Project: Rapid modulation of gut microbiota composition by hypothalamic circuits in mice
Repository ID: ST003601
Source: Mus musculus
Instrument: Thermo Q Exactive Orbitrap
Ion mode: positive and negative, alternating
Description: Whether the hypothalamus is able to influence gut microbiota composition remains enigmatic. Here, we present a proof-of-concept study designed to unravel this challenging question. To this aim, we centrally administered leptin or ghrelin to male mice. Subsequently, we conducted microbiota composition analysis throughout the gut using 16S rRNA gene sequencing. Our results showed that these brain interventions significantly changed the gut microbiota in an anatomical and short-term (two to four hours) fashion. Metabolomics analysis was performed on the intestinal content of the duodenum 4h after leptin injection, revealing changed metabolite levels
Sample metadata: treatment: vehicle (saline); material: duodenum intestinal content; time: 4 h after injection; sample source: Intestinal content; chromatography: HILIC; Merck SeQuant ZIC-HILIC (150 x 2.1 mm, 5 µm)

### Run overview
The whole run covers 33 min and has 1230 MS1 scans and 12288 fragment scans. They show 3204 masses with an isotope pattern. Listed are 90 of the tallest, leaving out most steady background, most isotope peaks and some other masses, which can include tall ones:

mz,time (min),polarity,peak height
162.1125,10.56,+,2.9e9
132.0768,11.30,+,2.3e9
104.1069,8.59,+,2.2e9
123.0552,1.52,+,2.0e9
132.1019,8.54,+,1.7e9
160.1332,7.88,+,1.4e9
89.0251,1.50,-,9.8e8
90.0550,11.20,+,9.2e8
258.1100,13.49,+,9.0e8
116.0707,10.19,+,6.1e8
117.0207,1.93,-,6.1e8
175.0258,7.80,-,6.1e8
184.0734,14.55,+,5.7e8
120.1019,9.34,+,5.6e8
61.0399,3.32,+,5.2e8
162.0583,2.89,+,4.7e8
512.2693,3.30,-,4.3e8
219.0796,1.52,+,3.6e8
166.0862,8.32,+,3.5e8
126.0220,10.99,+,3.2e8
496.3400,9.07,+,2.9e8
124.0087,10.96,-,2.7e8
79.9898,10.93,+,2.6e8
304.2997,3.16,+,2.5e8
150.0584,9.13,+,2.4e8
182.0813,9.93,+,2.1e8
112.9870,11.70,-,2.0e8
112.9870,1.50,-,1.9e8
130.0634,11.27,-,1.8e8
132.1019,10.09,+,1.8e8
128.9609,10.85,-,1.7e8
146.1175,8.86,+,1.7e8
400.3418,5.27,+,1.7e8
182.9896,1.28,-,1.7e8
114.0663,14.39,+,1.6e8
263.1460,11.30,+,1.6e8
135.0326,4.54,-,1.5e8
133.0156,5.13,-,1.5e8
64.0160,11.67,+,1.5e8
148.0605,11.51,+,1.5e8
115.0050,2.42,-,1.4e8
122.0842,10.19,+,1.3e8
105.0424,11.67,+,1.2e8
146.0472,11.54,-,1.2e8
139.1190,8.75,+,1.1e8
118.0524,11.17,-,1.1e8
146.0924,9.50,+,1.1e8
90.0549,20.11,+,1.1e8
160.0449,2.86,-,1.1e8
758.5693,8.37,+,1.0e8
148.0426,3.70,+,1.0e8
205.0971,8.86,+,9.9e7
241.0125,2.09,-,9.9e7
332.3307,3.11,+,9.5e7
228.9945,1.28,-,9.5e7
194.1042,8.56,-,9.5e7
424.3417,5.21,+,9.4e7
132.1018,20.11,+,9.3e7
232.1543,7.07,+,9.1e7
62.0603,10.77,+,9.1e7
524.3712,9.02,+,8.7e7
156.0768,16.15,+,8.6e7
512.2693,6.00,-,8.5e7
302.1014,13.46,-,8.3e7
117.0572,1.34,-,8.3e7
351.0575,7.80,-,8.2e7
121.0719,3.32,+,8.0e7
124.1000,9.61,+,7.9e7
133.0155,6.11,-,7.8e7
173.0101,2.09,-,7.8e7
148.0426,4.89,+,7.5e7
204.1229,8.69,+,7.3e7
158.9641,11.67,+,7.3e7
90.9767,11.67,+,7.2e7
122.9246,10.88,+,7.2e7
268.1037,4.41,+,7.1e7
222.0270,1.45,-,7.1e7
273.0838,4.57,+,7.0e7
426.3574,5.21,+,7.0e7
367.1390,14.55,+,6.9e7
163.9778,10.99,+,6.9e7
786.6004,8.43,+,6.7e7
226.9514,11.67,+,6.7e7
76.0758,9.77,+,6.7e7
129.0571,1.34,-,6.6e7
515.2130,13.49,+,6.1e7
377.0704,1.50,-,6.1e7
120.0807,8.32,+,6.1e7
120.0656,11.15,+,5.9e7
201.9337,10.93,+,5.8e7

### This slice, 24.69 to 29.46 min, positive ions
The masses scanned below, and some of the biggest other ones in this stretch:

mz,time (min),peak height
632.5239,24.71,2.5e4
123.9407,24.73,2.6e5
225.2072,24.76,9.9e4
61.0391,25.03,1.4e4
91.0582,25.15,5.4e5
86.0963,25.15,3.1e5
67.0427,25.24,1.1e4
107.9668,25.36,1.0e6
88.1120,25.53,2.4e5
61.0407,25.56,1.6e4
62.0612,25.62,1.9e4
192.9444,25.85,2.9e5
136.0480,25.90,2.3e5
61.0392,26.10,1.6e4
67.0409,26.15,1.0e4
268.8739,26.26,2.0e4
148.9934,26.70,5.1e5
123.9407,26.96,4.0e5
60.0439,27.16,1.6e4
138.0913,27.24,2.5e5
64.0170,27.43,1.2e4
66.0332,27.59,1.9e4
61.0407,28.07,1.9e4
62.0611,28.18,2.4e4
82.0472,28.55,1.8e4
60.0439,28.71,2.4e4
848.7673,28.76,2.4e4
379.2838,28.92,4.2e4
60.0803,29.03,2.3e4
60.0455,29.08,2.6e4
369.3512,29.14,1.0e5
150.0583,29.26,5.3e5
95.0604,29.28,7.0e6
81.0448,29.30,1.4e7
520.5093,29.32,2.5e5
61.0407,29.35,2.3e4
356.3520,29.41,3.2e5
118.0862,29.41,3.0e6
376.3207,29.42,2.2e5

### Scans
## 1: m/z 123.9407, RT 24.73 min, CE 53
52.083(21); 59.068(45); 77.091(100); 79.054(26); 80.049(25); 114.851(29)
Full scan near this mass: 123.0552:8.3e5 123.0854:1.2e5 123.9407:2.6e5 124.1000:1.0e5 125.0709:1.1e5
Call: No confident formula. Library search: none. The spectrum may be mixed.

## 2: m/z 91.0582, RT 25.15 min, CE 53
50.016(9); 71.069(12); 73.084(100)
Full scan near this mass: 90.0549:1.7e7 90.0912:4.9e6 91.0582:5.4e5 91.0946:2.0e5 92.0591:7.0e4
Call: Tentative composition C3H8NO2+. The selected precursor is its M+1 isotope peak.

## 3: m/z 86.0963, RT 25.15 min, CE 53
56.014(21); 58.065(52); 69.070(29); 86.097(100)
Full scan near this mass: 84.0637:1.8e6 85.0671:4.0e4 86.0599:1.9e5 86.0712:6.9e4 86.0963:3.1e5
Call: C5H12N+; most likely C5H11N as [M+H]+. No structure assigned. (p = 0.76).
Peak assignments:
- 58.065 C3H8N+ (loss of C2H4)
- 69.070 C5H9+ (loss of NH3)
- 86.097 precursor
Possible structures for C5H11N [M+H]+ (probability):
- 2-ethyl-3-methylaziridine, CCC1NC1C (0.06)
- 2,2-dimethylazetidine, CC1(C)CCN1 (0.04)
- something else (0.90)

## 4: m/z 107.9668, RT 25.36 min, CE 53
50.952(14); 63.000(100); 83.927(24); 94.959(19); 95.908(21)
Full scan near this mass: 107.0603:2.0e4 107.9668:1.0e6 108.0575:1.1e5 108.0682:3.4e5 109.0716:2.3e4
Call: Reads as inorganic or metal-containing ion. (p = 0.65)

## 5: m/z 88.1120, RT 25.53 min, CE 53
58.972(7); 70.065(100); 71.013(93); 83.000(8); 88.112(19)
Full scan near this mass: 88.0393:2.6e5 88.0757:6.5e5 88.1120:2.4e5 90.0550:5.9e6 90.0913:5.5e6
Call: Tentative composition C5H14N+. The spectrum may be mixed.

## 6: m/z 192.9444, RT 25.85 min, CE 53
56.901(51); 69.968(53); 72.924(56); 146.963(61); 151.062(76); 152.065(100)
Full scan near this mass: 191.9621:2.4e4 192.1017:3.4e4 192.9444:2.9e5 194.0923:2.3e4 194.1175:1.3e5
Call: Reads as inorganic or metal-containing ion. (p = 0.65)

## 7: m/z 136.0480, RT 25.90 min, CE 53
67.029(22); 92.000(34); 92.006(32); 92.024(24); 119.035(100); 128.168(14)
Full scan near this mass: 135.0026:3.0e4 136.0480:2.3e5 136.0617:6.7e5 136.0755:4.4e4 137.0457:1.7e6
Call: Composition C4H7N3NaO+; not identified further. Another ion of the same compound would help confirm this. The spectrum may be mixed.

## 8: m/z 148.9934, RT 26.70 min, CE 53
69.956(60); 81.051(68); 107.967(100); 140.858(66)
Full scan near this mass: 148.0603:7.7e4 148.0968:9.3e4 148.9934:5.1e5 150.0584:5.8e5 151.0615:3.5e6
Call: Reads as inorganic or metal-containing ion. (p = 0.65)

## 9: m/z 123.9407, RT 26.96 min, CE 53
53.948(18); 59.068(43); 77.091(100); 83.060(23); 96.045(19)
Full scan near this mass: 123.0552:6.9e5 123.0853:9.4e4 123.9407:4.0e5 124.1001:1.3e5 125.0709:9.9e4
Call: No confident formula. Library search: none.

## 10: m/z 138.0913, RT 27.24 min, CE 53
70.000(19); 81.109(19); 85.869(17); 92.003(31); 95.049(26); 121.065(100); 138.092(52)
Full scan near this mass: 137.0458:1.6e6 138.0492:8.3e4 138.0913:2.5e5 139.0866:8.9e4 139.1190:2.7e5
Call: Composition C8H12NO+; not identified further. This scan alone may not settle the call. (p = 0.98).
Peak assignments:
- 95.049 C6H7O+ (loss of C2H5N)
- 121.065 C8H9O+ (loss of NH3)
- 138.092 precursor

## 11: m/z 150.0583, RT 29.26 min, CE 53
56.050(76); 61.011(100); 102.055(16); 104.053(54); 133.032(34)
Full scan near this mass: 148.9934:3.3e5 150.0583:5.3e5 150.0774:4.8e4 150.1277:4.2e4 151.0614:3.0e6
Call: Level 2: Methionine | C5H11NO2S | [M+H]+ | CSCCC(N)C(=O)O. Compound class: Organic acids and derivatives > Carboxylic acids and derivatives.
Peak assignments:
- 56.050 C3H6N+ (loss of C2H6O2S)
- 61.011 C2H5S+ (loss of C3H7NO2)
- 102.055 C4H8NO2+ (loss of CH4S)
- 104.053 C4H10NS+ (loss of CH2O2)
- 133.032 C5H9O2S+ (loss of NH3)

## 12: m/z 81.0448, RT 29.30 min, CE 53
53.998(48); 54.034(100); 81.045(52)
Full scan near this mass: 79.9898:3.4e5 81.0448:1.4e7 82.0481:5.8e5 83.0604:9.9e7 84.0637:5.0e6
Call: C4H5N2+; most likely C4H4N2 as [M+H]+. No structure assigned. (p = 0.90).
Peak assignments:
- 54.034 C3H4N+ (loss of HCN)
- 81.045 precursor

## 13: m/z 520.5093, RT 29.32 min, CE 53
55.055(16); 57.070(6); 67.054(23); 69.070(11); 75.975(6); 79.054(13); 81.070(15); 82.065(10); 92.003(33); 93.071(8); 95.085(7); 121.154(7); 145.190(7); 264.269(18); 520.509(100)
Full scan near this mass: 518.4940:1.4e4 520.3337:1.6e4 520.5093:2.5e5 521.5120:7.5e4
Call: Fragments are those of a ceramide. Mass fits Cer 18:1;O2/16:0, C34H67NO3, as [M+H-H2O]+.
Peak assignments:
- 55.055 C4H7+
- 57.070 C4H9+
- 67.054 C5H7+
- 69.070 C5H9+
- 79.054 C6H7+
- 81.070 C6H9+
- 82.065 C5H8N+
- 93.071 C7H9+
- 95.085 C7H11+
- 264.269 C18H34N+
- 520.509 precursor

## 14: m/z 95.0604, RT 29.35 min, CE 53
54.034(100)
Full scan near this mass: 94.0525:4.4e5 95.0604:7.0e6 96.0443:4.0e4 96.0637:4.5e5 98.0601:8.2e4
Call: Composition C5H7N2+; not identified further. (p = 1.00).
Peak assignments:
- 54.034 C3H4N+ (loss of C2H3N)

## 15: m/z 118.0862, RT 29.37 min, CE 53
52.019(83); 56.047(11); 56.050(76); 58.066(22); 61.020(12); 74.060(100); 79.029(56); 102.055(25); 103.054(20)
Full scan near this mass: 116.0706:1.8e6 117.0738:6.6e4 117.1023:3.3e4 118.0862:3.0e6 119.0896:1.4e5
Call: Composition C5H12NO2+; not identified further. (p = 0.99).
Peak assignments:
- 52.019 C3H2N+
- 56.050 C3H6N+ (loss of C2H6O2)
- 58.066 C3H8N+ (loss of C2H4O2)
- 74.060 C3H8NO+ (loss of C2H4O)
- 102.055 C4H8NO2+ (loss of CH4)

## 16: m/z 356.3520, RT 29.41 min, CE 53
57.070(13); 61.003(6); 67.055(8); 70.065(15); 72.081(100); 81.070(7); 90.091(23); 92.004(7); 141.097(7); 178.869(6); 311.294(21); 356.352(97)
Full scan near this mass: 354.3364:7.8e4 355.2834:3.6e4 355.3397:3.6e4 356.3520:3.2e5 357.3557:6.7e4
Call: C22H46NO2+; most likely C22H45NO2 as [M+H]+. No structure assigned. (p = 0.98). Likely class: Fatty Acyls.
Peak assignments:
- 57.070 C4H9+
- 67.055 C5H7+
- 70.065 C4H8N+
- 72.081 C4H10N+
- 81.070 C6H9+
- 90.091 C4H12NO+
- 311.294 C20H39O2+ (loss of C2H7N)
- 356.352 precursor
Possible structures for C22H45NO2 [M+H]+ (probability):
- 2-(dimethylamino)ethyl octadecanoate, CCCCCCCCCCCCCCCCCC(=O)OCCN(C)C (0.28)
- 1-(dimethylamino)ethyl octadecanoate, CCCCCCCCCCCCCCCCCC(=O)OC(C)N(C)C (0.04)
- something else (0.68)

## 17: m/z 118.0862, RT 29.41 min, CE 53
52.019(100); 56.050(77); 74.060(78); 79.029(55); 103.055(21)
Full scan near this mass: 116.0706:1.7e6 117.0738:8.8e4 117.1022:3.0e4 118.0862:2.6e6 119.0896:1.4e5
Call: Composition C5H12NO2+; not identified further. (p = 0.99).
Peak assignments:
- 52.019 C3H2N+
- 56.050 C3H6N+ (loss of C2H6O2)
- 74.060 C3H8NO+ (loss of C2H4O)

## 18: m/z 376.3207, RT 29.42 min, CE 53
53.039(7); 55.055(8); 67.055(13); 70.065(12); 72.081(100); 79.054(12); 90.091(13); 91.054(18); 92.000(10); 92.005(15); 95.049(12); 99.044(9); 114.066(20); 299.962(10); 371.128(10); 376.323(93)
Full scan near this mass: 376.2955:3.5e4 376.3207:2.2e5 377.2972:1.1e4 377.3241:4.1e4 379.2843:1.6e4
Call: C24H42NO2+; most likely C24H41NO2 as [M+H]+. No structure assigned. (p = 0.91). Likely class: Fatty Acyls.
Peak assignments:
- 53.039 C4H5+
- 55.055 C4H7+
- 67.055 C5H7+
- 70.065 C4H8N+
- 72.081 C4H10N+
- 79.054 C6H7+
- 90.091 C4H12NO+
- 91.054 C7H7+
- 95.049 C6H7O+
- 99.044 C5H7O2+
- 376.323 precursor
Possible structures for C24H41NO2 [M+H]+ (probability):
- CCCCCC=CCC=CCC=CCC=CCCCC(=O)OCCN(C)C (0.46)
- CCCCCCC#CC1CCCC1CC=CCCCC(=O)OCCN(C)C (0.09)
- N-(4-hydroxybutyl)icosa-5,8,11,14-tetraenamide, CCCCCC=CCC=CCC=CCC=CCCCC(=O)NCCCCO (0.08)
- something else (0.37)

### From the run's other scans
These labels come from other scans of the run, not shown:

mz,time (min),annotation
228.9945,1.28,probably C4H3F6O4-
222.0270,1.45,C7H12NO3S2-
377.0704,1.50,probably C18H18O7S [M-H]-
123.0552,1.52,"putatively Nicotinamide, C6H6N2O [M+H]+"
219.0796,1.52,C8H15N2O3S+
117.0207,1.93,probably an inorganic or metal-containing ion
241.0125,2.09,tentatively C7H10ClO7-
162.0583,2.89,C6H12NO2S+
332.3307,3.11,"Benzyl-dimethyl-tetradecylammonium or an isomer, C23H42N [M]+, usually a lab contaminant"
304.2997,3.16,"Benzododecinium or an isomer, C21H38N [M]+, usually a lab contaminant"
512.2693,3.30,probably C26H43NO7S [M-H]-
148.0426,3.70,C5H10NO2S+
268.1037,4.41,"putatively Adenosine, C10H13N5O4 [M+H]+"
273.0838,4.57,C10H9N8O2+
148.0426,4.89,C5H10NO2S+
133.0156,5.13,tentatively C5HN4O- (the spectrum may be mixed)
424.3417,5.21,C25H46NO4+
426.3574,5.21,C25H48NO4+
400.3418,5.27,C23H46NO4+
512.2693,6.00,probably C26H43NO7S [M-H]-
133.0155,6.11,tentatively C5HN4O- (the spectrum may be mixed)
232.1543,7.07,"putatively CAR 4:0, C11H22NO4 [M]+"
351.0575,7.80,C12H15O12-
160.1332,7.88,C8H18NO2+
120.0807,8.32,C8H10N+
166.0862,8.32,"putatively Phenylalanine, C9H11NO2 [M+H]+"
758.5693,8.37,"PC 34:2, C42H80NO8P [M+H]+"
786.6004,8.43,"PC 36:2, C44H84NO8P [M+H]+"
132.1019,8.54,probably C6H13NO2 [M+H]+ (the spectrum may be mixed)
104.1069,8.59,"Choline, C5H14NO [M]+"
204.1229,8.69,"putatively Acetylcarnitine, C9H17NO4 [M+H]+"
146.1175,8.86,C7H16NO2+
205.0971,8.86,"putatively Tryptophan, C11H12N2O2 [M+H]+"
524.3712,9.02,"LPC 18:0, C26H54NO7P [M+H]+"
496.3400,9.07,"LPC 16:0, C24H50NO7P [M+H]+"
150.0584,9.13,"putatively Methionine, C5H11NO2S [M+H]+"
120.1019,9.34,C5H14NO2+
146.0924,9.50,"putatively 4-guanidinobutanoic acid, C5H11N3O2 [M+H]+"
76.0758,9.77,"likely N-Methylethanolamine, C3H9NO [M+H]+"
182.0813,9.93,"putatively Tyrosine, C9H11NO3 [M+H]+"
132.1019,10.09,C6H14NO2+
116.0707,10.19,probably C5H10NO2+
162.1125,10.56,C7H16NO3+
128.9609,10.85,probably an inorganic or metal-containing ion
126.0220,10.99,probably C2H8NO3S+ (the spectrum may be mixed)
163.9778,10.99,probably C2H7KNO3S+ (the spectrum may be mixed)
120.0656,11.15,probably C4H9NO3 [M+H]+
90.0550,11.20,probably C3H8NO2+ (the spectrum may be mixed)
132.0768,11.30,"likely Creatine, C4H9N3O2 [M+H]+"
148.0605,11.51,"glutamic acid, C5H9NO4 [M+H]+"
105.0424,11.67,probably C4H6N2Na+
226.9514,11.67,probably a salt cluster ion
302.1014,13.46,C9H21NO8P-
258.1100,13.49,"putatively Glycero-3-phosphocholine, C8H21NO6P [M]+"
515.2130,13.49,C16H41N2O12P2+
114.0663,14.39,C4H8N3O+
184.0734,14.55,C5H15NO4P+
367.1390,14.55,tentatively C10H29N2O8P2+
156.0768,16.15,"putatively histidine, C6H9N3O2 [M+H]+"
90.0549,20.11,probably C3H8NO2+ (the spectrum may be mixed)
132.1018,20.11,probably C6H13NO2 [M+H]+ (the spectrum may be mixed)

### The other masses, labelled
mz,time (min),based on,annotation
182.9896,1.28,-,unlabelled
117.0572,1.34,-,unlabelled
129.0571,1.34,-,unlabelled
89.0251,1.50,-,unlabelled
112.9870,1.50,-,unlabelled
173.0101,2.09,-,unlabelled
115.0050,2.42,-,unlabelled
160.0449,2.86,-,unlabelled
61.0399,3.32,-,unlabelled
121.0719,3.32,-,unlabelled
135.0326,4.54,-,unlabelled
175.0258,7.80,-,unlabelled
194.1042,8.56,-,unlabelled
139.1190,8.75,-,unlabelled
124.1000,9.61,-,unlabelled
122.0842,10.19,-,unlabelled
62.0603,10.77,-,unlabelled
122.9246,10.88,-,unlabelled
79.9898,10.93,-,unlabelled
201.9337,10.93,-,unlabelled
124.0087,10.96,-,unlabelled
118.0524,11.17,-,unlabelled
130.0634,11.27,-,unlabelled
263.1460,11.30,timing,probably [2M+H]+ of the molecule that gives 132.0768 (likely Creatine)
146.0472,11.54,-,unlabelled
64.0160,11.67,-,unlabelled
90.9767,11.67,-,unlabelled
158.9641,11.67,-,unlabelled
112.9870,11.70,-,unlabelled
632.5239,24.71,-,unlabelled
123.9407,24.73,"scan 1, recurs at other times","unlabelled (perhaps background, or a peak's tail)"
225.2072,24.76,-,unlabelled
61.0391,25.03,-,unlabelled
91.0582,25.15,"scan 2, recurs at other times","perhaps an isotope peak of C3H8NO2+ (perhaps background, or a peak's tail)"
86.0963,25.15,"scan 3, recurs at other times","probably C5H11N [M+H]+ (perhaps background, or a peak's tail)"
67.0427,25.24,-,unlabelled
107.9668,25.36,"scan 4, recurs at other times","probably an inorganic or metal-containing ion (perhaps background, or a peak's tail)"
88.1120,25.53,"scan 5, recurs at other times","tentatively C5H14N+ (the spectrum may be mixed) (perhaps background, or a peak's tail)"
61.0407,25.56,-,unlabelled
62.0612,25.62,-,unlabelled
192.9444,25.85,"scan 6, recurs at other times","probably an inorganic or metal-containing ion (perhaps background, or a peak's tail)"
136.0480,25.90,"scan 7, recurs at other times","probably C4H7N3NaO+ (the spectrum may be mixed) (perhaps background, or a peak's tail)"
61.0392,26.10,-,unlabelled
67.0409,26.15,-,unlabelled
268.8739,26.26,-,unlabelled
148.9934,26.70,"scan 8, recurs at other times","probably an inorganic or metal-containing ion (perhaps background, or a peak's tail)"
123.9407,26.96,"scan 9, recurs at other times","unlabelled (perhaps background, or a peak's tail)"
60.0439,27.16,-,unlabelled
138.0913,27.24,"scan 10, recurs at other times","probably C8H12NO+ (perhaps background, or a peak's tail)"
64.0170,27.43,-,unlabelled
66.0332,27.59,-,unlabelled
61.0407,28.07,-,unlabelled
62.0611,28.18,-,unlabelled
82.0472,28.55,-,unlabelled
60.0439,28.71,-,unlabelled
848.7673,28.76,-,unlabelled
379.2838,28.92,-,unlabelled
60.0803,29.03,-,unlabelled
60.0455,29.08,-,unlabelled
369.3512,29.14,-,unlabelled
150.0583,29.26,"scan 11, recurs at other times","putatively Methionine, C5H11NO2S [M+H]+ (perhaps background, or a peak's tail)"
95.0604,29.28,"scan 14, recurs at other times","C5H7N2+ (perhaps background, or a peak's tail)"
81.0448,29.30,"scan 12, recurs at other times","probably C4H4N2 [M+H]+ (perhaps background, or a peak's tail)"
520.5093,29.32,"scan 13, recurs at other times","Cer 18:1;O2/16:0, C34H67NO3 [M+H-H2O]+ (perhaps background, or a peak's tail)"
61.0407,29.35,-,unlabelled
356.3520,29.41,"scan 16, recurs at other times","probably C22H45NO2 [M+H]+ (perhaps background, or a peak's tail)"
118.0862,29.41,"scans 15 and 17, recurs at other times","C5H12NO2+ (perhaps background, or a peak's tail)"
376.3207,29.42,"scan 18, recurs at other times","probably C24H41NO2 [M+H]+ (perhaps background, or a peak's tail)"

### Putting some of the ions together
- At 11.30 min, 2 masses probably come from one molecule, likely Creatine (C4H9N3O2): 132.0768 [M+H]+ and 263.1460 [2M+H]+.